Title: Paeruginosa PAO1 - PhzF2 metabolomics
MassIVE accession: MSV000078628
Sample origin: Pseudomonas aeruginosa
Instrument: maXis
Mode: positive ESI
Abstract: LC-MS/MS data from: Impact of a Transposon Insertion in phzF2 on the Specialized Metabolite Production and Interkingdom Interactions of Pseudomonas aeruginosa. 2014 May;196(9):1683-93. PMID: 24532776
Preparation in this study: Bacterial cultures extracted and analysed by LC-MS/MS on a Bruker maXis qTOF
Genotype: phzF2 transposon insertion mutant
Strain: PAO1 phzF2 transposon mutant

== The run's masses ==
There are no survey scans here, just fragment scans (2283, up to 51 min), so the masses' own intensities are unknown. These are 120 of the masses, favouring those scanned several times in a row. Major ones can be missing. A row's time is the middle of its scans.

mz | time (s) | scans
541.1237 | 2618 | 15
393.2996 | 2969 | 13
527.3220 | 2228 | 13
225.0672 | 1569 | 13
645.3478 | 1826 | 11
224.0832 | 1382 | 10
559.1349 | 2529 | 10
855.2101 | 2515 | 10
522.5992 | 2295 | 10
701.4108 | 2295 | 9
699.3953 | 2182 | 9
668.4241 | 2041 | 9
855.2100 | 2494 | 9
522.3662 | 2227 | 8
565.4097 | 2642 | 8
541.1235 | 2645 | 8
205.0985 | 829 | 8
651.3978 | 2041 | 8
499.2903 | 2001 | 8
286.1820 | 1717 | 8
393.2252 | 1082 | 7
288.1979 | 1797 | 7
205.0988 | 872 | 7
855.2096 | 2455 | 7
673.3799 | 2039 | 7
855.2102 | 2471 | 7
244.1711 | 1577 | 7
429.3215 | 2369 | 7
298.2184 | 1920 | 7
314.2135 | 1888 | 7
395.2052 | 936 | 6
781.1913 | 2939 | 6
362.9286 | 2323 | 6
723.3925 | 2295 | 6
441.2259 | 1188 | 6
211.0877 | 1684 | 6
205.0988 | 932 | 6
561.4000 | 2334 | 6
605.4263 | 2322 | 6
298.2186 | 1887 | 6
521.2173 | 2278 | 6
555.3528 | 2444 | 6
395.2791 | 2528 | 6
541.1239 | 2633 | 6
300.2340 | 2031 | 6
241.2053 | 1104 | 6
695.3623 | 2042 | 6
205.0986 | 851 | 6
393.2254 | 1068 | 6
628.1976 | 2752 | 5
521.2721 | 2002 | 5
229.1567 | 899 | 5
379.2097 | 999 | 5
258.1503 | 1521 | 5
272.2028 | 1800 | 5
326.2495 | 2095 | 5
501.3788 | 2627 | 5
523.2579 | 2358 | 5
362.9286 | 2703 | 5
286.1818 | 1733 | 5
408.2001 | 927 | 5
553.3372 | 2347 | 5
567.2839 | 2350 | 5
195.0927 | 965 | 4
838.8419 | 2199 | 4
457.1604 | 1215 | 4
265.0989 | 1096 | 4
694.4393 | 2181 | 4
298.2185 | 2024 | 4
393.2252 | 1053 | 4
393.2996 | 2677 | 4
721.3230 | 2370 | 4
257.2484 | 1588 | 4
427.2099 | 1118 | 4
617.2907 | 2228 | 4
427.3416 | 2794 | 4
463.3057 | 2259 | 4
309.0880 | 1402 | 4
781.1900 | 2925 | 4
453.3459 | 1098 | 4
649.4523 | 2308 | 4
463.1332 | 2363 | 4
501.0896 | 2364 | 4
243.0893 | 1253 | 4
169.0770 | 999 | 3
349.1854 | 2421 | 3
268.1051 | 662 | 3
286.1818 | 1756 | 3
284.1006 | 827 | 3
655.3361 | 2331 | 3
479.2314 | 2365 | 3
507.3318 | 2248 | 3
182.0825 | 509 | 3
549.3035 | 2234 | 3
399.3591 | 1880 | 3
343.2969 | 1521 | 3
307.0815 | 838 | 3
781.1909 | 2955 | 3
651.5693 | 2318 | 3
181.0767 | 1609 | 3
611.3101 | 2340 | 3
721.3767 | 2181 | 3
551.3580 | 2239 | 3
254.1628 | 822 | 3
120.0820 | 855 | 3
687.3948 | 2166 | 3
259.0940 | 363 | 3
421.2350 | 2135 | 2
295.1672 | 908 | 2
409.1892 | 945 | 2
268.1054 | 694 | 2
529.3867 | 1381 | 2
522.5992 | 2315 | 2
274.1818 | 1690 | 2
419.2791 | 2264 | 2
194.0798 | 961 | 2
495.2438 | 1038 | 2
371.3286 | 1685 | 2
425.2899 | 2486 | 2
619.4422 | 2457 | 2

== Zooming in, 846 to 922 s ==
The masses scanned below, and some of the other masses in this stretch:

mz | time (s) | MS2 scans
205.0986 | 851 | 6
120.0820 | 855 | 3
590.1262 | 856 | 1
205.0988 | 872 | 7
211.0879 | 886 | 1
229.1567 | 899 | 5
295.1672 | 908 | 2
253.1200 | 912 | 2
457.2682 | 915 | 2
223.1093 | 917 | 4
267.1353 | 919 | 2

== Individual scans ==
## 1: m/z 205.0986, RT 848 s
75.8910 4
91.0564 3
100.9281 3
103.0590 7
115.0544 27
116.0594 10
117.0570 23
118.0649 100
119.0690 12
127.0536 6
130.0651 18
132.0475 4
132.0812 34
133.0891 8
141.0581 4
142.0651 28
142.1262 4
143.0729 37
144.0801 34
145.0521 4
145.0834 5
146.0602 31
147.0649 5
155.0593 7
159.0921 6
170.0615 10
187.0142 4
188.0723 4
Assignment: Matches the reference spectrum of Tryptophan. Formula C11H12N2O2, ion [M+H]+, structure [nH]1cc(CC(N)C(=O)O)c2ccccc12. Belongs to Organoheterocyclic compounds > Indoles and derivatives.
Assigned peaks: m/z 115.0544 C9H7+ (C2H6N2O2 lost) | m/z 117.0570 C8H7N+• | m/z 118.0649 C8H8N+ from *c1c[nH]c2ccccc12 | m/z 127.0536 C10H7+ (CH6N2O2 lost) | m/z 130.0651 C9H8N+ indolylmethyl (quinolinium) | m/z 132.0812 C9H10N+ from *Cc1c[nH]c2ccccc12 | m/z 142.0651 C10H8N+ (CH5NO2 lost) | m/z 143.0729 C10H9N+• | m/z 144.0801 C10H10N+ (CH3NO2 lost) | m/z 146.0602 C9H8NO+ (C2H5NO lost) | m/z 159.0921 C10H11N2+ tryptophan immonium

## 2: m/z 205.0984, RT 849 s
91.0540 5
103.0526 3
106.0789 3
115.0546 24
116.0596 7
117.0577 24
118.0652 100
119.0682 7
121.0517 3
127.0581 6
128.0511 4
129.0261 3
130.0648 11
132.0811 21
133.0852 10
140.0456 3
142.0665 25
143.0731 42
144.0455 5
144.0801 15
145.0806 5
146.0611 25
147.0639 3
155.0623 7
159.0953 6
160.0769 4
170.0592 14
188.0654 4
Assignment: Putatively Tryptophan (C11H12N2O2, [M+H]+): NC(Cc1c[nH]c2ccccc12)C(=O)O. (Organoheterocyclic compounds > Indoles and derivatives).
Assigned peaks: m/z 91.0540 C7H7+ (C4H6N2O2 lost) | m/z 115.0546 C9H7+ (C2H6N2O2 lost) | m/z 117.0577 C8H7N+• | m/z 118.0652 C8H8N+ from *c1c[nH]c2ccccc12 | m/z 130.0648 C9H8N+ indolylmethyl (quinolinium) | m/z 132.0811 C9H10N+ from *Cc1c[nH]c2ccccc12 | m/z 143.0731 C10H9N+• | m/z 144.0801 C10H10N+ (CH3NO2 lost) | m/z 146.0611 C9H8NO+ (C2H5NO lost) | m/z 170.0592 C11H8NO+ (H2O + NH3 lost)

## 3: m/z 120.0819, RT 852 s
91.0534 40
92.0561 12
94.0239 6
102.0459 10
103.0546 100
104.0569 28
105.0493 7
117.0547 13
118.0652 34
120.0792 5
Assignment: Composition C8H10N+; not identified further.
Assigned peaks: m/z 91.0534 C7H7+ (CH3N lost) | m/z 102.0459 C8H6+• | m/z 103.0546 C8H7+ (NH3 lost)

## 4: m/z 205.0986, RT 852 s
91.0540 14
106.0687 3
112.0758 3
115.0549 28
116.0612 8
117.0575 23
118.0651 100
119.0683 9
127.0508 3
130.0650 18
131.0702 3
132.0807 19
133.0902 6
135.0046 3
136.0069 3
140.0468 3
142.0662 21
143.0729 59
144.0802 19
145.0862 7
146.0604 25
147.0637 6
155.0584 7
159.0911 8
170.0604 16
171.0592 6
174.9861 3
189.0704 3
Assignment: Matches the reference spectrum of Tryptophan. Formula C11H12N2O2, ion [M+H]+, structure NC(Cc1c[nH]c2ccccc12)C(=O)O. Compound class: Indoles and derivatives.
Assigned peaks: m/z 91.0540 C7H7+ (C4H6N2O2 lost) | m/z 115.0549 C9H7+ (C2H6N2O2 lost) | m/z 117.0575 C8H7N+• | m/z 118.0651 C8H8N+ from *c1c[nH]c2ccccc12 | m/z 127.0508 C5H7N2O2+ (C6H6 lost) | m/z 130.0650 C9H8N+ indolylmethyl (quinolinium) | m/z 132.0807 C9H10N+ from *Cc1c[nH]c2ccccc12 | m/z 142.0662 C10H8N+ (CH5NO2 lost) | m/z 143.0729 C10H9N+• | m/z 144.0802 C10H10N+ (CH3NO2 lost) | m/z 146.0604 C9H8NO+ (C2H5NO lost) | m/z 159.0911 C10H11N2+ tryptophan immonium | m/z 170.0604 C11H8NO+ (H2O + NH3 lost)

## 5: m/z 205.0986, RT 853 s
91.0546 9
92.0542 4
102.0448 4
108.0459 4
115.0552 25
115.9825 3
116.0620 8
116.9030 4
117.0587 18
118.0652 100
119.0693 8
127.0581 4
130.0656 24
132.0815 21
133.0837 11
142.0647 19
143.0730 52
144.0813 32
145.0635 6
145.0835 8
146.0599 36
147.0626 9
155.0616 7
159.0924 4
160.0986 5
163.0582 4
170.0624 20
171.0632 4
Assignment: Level 2: Tryptophan | C11H12N2O2 | [M+H]+ | NC(Cc1c[nH]c2ccccc12)C(=O)O. Belongs to Indoles and derivatives.
Assigned peaks: m/z 91.0546 C7H7+ (C4H6N2O2 lost) | m/z 115.0552 C9H7+ (C2H6N2O2 lost) | m/z 118.0652 C8H8N+ from *c1c[nH]c2ccccc12 | m/z 130.0656 C9H8N+ indolylmethyl (quinolinium) | m/z 132.0815 C9H10N+ from *Cc1c[nH]c2ccccc12 | m/z 142.0647 C10H8N+ (CH5NO2 lost) | m/z 143.0730 C10H9N+• | m/z 144.0813 C10H10N+ (CH3NO2 lost) | m/z 146.0599 C9H8NO+ (C2H5NO lost) | m/z 159.0924 C10H11N2+ tryptophan immonium

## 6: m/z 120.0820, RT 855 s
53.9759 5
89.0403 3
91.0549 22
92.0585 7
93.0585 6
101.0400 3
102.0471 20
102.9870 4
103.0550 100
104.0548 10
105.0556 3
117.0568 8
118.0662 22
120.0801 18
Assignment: Composition C8H10N+; not identified further. A better scan would help confirm this.
Assigned peaks: m/z 91.0549 C7H7+ (CH3N lost) | m/z 102.0471 C8H6+• | m/z 103.0550 C8H7+ (NH3 lost) | m/z 120.0801 C8H10N+ (precursor)

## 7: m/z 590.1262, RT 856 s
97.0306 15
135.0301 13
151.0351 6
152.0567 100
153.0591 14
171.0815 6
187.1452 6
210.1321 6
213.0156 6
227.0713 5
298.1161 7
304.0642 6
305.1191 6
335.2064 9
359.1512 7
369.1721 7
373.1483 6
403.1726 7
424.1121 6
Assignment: Ion C19H25N7O13P+, likely [M+H]+ of C19H24N7O13P; structure open. Likely class: Purine nucleotides.
Structure candidates for C19H24N7O13P [M+H]+, most likely first: Nc1nc2c(ncn2C2OC(CO)C(OP(=O)(O)OCC3OC(n4ccc(=O)[nH]c4=O)C(O)C3O)C2O)c(=O)[nH]1, p=10% | N=c1nc(O)c2ncn(C3OC(COP(=O)(O)OC4C(O)C(CO)OC4n4ccc(O)nc4=O)C(O)C3O)c2[nH]1, p=6% | Nc1nc2c(ncn2C2OC(COP(=O)(O)OC3C(CO)OC(n4ccc(=O)[nH]c4=O)C3O)C(O)C2O)c(=O)[nH]1, p=5% | Nc1nc2c(ncn2C2OC(COP(=O)(O)OCC3OC(n4ccc(=O)[nH]c4=O)C(O)C3O)C(O)C2O)c(=O)[nH]1, p=4% | not listed, p=75%
Assigned peaks: m/z 135.0301 C5H3N4O+ | m/z 151.0351 C3H7N2O5+ | m/z 152.0567 C5H6N5O+ | m/z 171.0815 C12H11O+ | m/z 213.0156 C5H10O7P+ | m/z 227.0713 C14H11O3+ | m/z 403.1726 C18H23N6O5+ (CH2NO8P lost)

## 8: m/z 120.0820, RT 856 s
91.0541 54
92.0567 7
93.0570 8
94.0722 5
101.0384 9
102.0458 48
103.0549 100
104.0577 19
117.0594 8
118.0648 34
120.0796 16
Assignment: Composition C8H10N+; not identified further.
Assigned peaks: m/z 91.0541 C7H7+ (CH3N lost) | m/z 102.0458 C8H6+• | m/z 103.0549 C8H7+ (NH3 lost) | m/z 120.0796 C8H10N+ (precursor)

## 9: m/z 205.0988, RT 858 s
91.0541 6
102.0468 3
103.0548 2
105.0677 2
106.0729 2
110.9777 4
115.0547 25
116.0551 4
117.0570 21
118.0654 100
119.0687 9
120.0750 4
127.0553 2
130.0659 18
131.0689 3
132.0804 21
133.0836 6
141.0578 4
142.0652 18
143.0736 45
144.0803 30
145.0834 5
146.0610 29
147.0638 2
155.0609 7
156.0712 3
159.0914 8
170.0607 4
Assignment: C11H12N2O2, seen as [M+H]+. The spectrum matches Tryptophan, O=C(O)C(N)Cc1c[nH]c2ccccc12 (MSI level 2). (Indoles and derivatives).
Assigned peaks: m/z 91.0541 C7H7+ (C4H6N2O2 lost) | m/z 103.0548 C8H7+ (C3H6N2O2 lost) | m/z 115.0547 C9H7+ (C2H6N2O2 lost) | m/z 117.0570 C8H7N+• | m/z 118.0654 C8H8N+ from *c1c[nH]c2ccccc12 | m/z 130.0659 C9H8N+ indolylmethyl (quinolinium) | m/z 132.0804 C9H10N+ from *Cc1c[nH]c2ccccc12 | m/z 142.0652 C10H8N+ (CH5NO2 lost) | m/z 143.0736 C10H9N+• | m/z 144.0803 C10H10N+ (CH3NO2 lost) | m/z 146.0610 C9H8NO+ (C2H5NO lost) | m/z 155.0609 C10H7N2+ | m/z 159.0914 C10H11N2+ tryptophan immonium | m/z 170.0607 C11H8NO+ (H2O + NH3 lost)

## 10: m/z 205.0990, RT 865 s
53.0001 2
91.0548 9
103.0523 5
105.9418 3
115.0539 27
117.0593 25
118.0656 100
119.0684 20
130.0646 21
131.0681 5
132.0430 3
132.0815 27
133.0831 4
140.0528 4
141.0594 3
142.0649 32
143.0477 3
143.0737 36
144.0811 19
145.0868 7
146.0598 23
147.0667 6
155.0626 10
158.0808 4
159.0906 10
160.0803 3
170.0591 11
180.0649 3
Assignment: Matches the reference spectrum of Tryptophan. Formula C11H12N2O2, ion [M+H]+, structure NC(Cc1c[nH]c2ccccc12)C(=O)O. (Organoheterocyclic compounds > Indoles and derivatives).
Assigned peaks: m/z 91.0548 C7H7+ (C4H6N2O2 lost) | m/z 115.0539 C9H7+ (C2H6N2O2 lost) | m/z 118.0656 C8H8N+ from *c1c[nH]c2ccccc12 | m/z 130.0646 C9H8N+ indolylmethyl (quinolinium) | m/z 132.0815 C9H10N+ from *Cc1c[nH]c2ccccc12 | m/z 142.0649 C10H8N+ (CH5NO2 lost) | m/z 143.0737 C10H9N+• | m/z 144.0811 C10H10N+ (CH3NO2 lost) | m/z 146.0598 C9H8NO+ (C2H5NO lost)

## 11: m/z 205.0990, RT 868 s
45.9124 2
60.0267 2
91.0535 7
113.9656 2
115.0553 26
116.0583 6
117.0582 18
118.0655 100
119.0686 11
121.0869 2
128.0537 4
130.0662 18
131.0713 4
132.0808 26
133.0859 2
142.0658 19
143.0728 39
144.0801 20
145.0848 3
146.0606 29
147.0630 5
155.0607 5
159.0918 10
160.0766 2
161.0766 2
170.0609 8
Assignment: Level 2: Tryptophan | C11H12N2O2 | [M+H]+ | NC(Cc1c[nH]c2ccccc12)C(=O)O. Compound class: Indoles and derivatives.
Assigned peaks: m/z 91.0535 C7H7+ (C4H6N2O2 lost) | m/z 117.0582 C8H7N+• | m/z 118.0655 C8H8N+ from *c1c[nH]c2ccccc12 | m/z 130.0662 C9H8N+ indolylmethyl (quinolinium) | m/z 132.0808 C9H10N+ from *Cc1c[nH]c2ccccc12 | m/z 142.0658 C10H8N+ (CH5NO2 lost) | m/z 143.0728 C10H9N+• | m/z 144.0801 C10H10N+ (CH3NO2 lost) | m/z 146.0606 C9H8NO+ (C2H5NO lost) | m/z 155.0607 C10H7N2+ | m/z 159.0918 C10H11N2+ tryptophan immonium | m/z 170.0609 C11H8NO+ (H2O + NH3 lost)

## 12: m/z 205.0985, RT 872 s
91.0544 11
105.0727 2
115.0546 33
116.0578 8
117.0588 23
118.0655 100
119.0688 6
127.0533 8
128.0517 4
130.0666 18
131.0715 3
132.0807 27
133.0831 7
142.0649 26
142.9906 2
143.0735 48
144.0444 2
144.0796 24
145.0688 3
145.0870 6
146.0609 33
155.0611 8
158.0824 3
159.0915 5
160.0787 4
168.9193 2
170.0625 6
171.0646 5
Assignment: Tryptophan, C11H12N2O2, [M+H]+, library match (level 2). SMILES c1(CC(N)C(=O)O)c[nH]c2ccccc12. (Organoheterocyclic compounds / Indoles and derivatives).
Assigned peaks: m/z 91.0544 C7H7+ (C4H6N2O2 lost) | m/z 115.0546 C9H7+ (C2H6N2O2 lost) | m/z 118.0655 C8H8N+ from *c1c[nH]c2ccccc12 | m/z 127.0533 C10H7+ (CH6N2O2 lost) | m/z 132.0807 C9H10N+ from *Cc1c[nH]c2ccccc12 | m/z 142.0649 C10H8N+ (CH5NO2 lost) | m/z 143.0735 C10H9N+• | m/z 146.0609 C9H8NO+ (C2H5NO lost) | m/z 155.0611 C10H7N2+ | m/z 159.0915 C10H11N2+ tryptophan immonium

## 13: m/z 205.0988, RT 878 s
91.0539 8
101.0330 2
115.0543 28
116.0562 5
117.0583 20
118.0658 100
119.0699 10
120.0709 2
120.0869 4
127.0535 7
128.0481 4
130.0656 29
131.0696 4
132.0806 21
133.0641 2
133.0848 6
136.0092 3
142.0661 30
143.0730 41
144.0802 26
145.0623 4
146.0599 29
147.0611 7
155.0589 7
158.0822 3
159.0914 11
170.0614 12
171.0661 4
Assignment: Level 2: Tryptophan | C11H12N2O2 | [M+H]+ | NC(Cc1c[nH]c2ccccc12)C(=O)O. Class: Organoheterocyclic compounds / Indoles and derivatives.
Assigned peaks: m/z 91.0539 C7H7+ (C4H6N2O2 lost) | m/z 115.0543 C9H7+ (C2H6N2O2 lost) | m/z 117.0583 C8H7N+• | m/z 118.0658 C8H8N+ from *c1c[nH]c2ccccc12 | m/z 127.0535 C10H7+ (CH6N2O2 lost) | m/z 130.0656 C9H8N+ indolylmethyl (quinolinium) | m/z 132.0806 C9H10N+ from *Cc1c[nH]c2ccccc12 | m/z 142.0661 C10H8N+ (CH5NO2 lost) | m/z 143.0730 C10H9N+• | m/z 144.0802 C10H10N+ (CH3NO2 lost) | m/z 146.0599 C9H8NO+ (C2H5NO lost) | m/z 159.0914 C10H11N2+ tryptophan immonium

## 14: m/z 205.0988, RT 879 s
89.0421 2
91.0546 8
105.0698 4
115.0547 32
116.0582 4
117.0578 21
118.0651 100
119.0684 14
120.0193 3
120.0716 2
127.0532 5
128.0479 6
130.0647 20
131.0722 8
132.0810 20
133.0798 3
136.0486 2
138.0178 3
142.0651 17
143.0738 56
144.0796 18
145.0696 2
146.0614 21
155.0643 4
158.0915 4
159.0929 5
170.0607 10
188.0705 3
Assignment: [M+H]+, C11H12N2O2, NC(Cc1c[nH]c2ccccc12)C(=O)O, Tryptophan [level 2]. Compound class: Organoheterocyclic compounds / Indoles and derivatives.
Assigned peaks: m/z 91.0546 C7H7+ (C4H6N2O2 lost) | m/z 105.0698 C8H9+ (C3H4N2O2 lost) | m/z 115.0547 C9H7+ (C2H6N2O2 lost) | m/z 117.0578 C8H7N+• | m/z 118.0651 C8H8N+ from *c1c[nH]c2ccccc12 | m/z 130.0647 C9H8N+ indolylmethyl (quinolinium) | m/z 132.0810 C9H10N+ from *Cc1c[nH]c2ccccc12 | m/z 142.0651 C10H8N+ (CH5NO2 lost) | m/z 143.0738 C10H9N+• | m/z 170.0607 C11H8NO+ (H2O + NH3 lost)

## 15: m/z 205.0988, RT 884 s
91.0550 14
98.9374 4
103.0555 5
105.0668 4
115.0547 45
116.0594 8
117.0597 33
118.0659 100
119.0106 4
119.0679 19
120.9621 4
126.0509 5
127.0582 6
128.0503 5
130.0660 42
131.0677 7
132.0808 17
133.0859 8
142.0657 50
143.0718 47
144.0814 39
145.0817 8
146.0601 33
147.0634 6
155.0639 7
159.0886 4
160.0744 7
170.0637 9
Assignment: [M+H]+ of Tryptophan (C11H12N2O2); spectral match. [nH]1cc(CC(N)C(=O)O)c2ccccc12. Compound class: Organoheterocyclic compounds / Indoles and derivatives.
Assigned peaks: m/z 91.0550 C7H7+ (C4H6N2O2 lost) | m/z 105.0668 C3H9N2O2+ (C8H4 lost) | m/z 115.0547 C9H7+ (C2H6N2O2 lost) | m/z 118.0659 C8H8N+ from *c1c[nH]c2ccccc12 | m/z 128.0503 C9H6N+ (C2H7NO2 lost) | m/z 130.0660 C9H8N+ indolylmethyl (quinolinium) | m/z 132.0808 C9H10N+ from *Cc1c[nH]c2ccccc12 | m/z 142.0657 C10H8N+ (CH5NO2 lost) | m/z 144.0814 C10H10N+ (CH3NO2 lost) | m/z 146.0601 C9H8NO+ (C2H5NO lost)

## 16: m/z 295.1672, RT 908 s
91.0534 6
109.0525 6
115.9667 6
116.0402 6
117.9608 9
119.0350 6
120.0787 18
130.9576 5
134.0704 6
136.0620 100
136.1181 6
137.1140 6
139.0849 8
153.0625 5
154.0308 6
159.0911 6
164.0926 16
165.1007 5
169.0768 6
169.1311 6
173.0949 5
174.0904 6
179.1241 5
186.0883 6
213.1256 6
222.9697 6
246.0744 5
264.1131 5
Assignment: Ion formula probably C15H23N2O4+.

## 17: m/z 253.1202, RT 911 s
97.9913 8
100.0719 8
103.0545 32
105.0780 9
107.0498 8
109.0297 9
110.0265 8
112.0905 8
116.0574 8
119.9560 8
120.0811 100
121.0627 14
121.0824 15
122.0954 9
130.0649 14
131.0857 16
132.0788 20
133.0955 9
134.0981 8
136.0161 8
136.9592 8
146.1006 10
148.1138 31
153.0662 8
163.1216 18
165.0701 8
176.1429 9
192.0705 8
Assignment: Ion C12H17N2O4+, likely [M+H]+ of C12H16N2O4; structure open. Likely class: Carboxylic acids and derivatives.
Assigned peaks: m/z 103.0545 C8H7+ (C4H10N2O4 lost) | m/z 107.0498 C7H7O+ (C5H10N2O3 lost) | m/z 120.0811 C8H10N+ (C4H7NO4 lost) | m/z 130.0649 C9H8N+ (C3H9NO4 lost) | m/z 131.0857 C10H11+ (C2H6N2O4 lost) | m/z 153.0662 C7H9N2O2+ (C5H8O2 lost)

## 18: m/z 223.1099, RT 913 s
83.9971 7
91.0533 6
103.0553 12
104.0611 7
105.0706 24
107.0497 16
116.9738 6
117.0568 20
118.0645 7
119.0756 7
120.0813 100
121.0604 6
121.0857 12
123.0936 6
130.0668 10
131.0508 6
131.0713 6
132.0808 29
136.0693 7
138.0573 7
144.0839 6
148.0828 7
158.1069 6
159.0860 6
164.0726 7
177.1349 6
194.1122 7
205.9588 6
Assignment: Ion C11H15N2O3+, likely [M+H]+ of C11H14N2O3; structure open. Likely class: Carboxylic acids and derivatives.
Structure candidates for C11H14N2O3 [M+H]+, most likely first: Glycyl-phenylalanine, NCC(=O)NC(Cc1ccccc1)C(=O)O, p=11% | not listed, p=89%
Assigned peaks: m/z 91.0533 C7H7+ (C4H8N2O3 lost) | m/z 105.0706 C8H9+ (C3H6N2O3 lost) | m/z 107.0497 C7H7O+ (C4H8N2O2 lost) | m/z 117.0568 C8H7N+• | m/z 118.0645 C8H8N+ (C3H7NO3 lost) | m/z 120.0813 C8H10N+ (C3H5NO3 lost) | m/z 121.0604 C3H9N2O3+ (C8H6 lost) | m/z 131.0713 C6H11O3+ (C5H4N2 lost) | m/z 132.0808 C9H10N+ (C2H5NO3 lost)

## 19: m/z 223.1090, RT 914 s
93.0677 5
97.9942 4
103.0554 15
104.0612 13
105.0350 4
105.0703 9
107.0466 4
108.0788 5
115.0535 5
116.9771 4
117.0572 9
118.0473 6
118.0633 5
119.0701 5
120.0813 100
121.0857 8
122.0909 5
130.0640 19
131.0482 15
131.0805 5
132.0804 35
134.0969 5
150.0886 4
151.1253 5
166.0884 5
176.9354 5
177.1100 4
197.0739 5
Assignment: Ion C11H15N2O3+, likely [M+H]+ of C11H14N2O3; structure open. Likely class: Carboxylic acids and derivatives.
Structure candidates for C11H14N2O3 [M+H]+, most likely first: Glycyl-phenylalanine, NCC(=O)NC(Cc1ccccc1)C(=O)O, p=38% | 2-(methylcarbamoylamino)-3-phenylpropanoic acid, CNC(=O)NC(Cc1ccccc1)C(=O)O, p=5% | not listed, p=57%
Assigned peaks: m/z 104.0612 C8H8+• | m/z 105.0703 C8H9+ (C3H6N2O3 lost) | m/z 115.0535 C9H7+ (C2H8N2O3 lost) | m/z 119.0701 C5H11O3+ (C6H4N2 lost) | m/z 120.0813 C8H10N+ (C3H5NO3 lost) | m/z 131.0482 C9H7O+ (C2H8N2O2 lost) | m/z 132.0804 C9H10N+ (C2H5NO3 lost) | m/z 134.0969 C9H12N+ (C2H3NO3 lost)

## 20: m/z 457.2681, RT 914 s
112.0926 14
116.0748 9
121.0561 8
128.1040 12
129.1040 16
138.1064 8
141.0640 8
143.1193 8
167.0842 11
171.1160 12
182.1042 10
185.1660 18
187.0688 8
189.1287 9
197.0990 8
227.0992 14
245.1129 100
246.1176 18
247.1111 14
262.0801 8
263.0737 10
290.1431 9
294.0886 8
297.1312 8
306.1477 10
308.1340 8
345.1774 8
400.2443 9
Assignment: Ion formula probably C21H37N4O7+.
Assigned peaks: m/z 171.1160 C13H15+ | m/z 227.0992 C5H15N4O6+ | m/z 245.1129 C10H17N2O5+ | m/z 247.1111 C18H15O+ | m/z 263.0737 C8H13N3O7+• | m/z 345.1774 C14H25N4O6+ (C7H12O lost) | m/z 400.2443 C19H34N3O6+ (C2H3NO lost)

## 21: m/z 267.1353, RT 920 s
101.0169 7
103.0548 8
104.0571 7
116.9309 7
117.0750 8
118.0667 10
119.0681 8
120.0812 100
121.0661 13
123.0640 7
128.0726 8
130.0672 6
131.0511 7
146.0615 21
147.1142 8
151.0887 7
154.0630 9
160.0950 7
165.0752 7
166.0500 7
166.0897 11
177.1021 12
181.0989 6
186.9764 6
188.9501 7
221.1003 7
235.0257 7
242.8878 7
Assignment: Ion formula probably C13H19N2O4+. Likely class: Carboxylic acids and derivatives.
Assigned peaks: m/z 103.0548 C8H7+ (C5H12N2O4 lost) | m/z 120.0812 C8H10N+ (C5H9NO4 lost) | m/z 166.0500 C8H8NO3+ (C5H11NO lost) | m/z 177.1021 C10H13N2O+ (C3H6O3 lost)

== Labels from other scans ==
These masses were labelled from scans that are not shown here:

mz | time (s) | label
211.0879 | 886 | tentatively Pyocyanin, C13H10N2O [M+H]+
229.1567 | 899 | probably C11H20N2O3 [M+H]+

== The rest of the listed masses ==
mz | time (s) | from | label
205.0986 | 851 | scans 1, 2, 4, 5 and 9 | putatively Tryptophan, C11H12N2O2 [M+H]+
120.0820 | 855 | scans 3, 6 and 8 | C8H10N+
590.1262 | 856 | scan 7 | probably C19H24N7O13P [M+H]+
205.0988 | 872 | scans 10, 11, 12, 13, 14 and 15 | putatively Tryptophan, C11H12N2O2 [M+H]+
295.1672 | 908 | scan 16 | tentatively C15H23N2O4+
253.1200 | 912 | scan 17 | probably C12H16N2O4 [M+H]+
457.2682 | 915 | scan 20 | tentatively C21H37N4O7+
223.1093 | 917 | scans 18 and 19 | probably C11H14N2O3 [M+H]+
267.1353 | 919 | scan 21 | tentatively C13H19N2O4+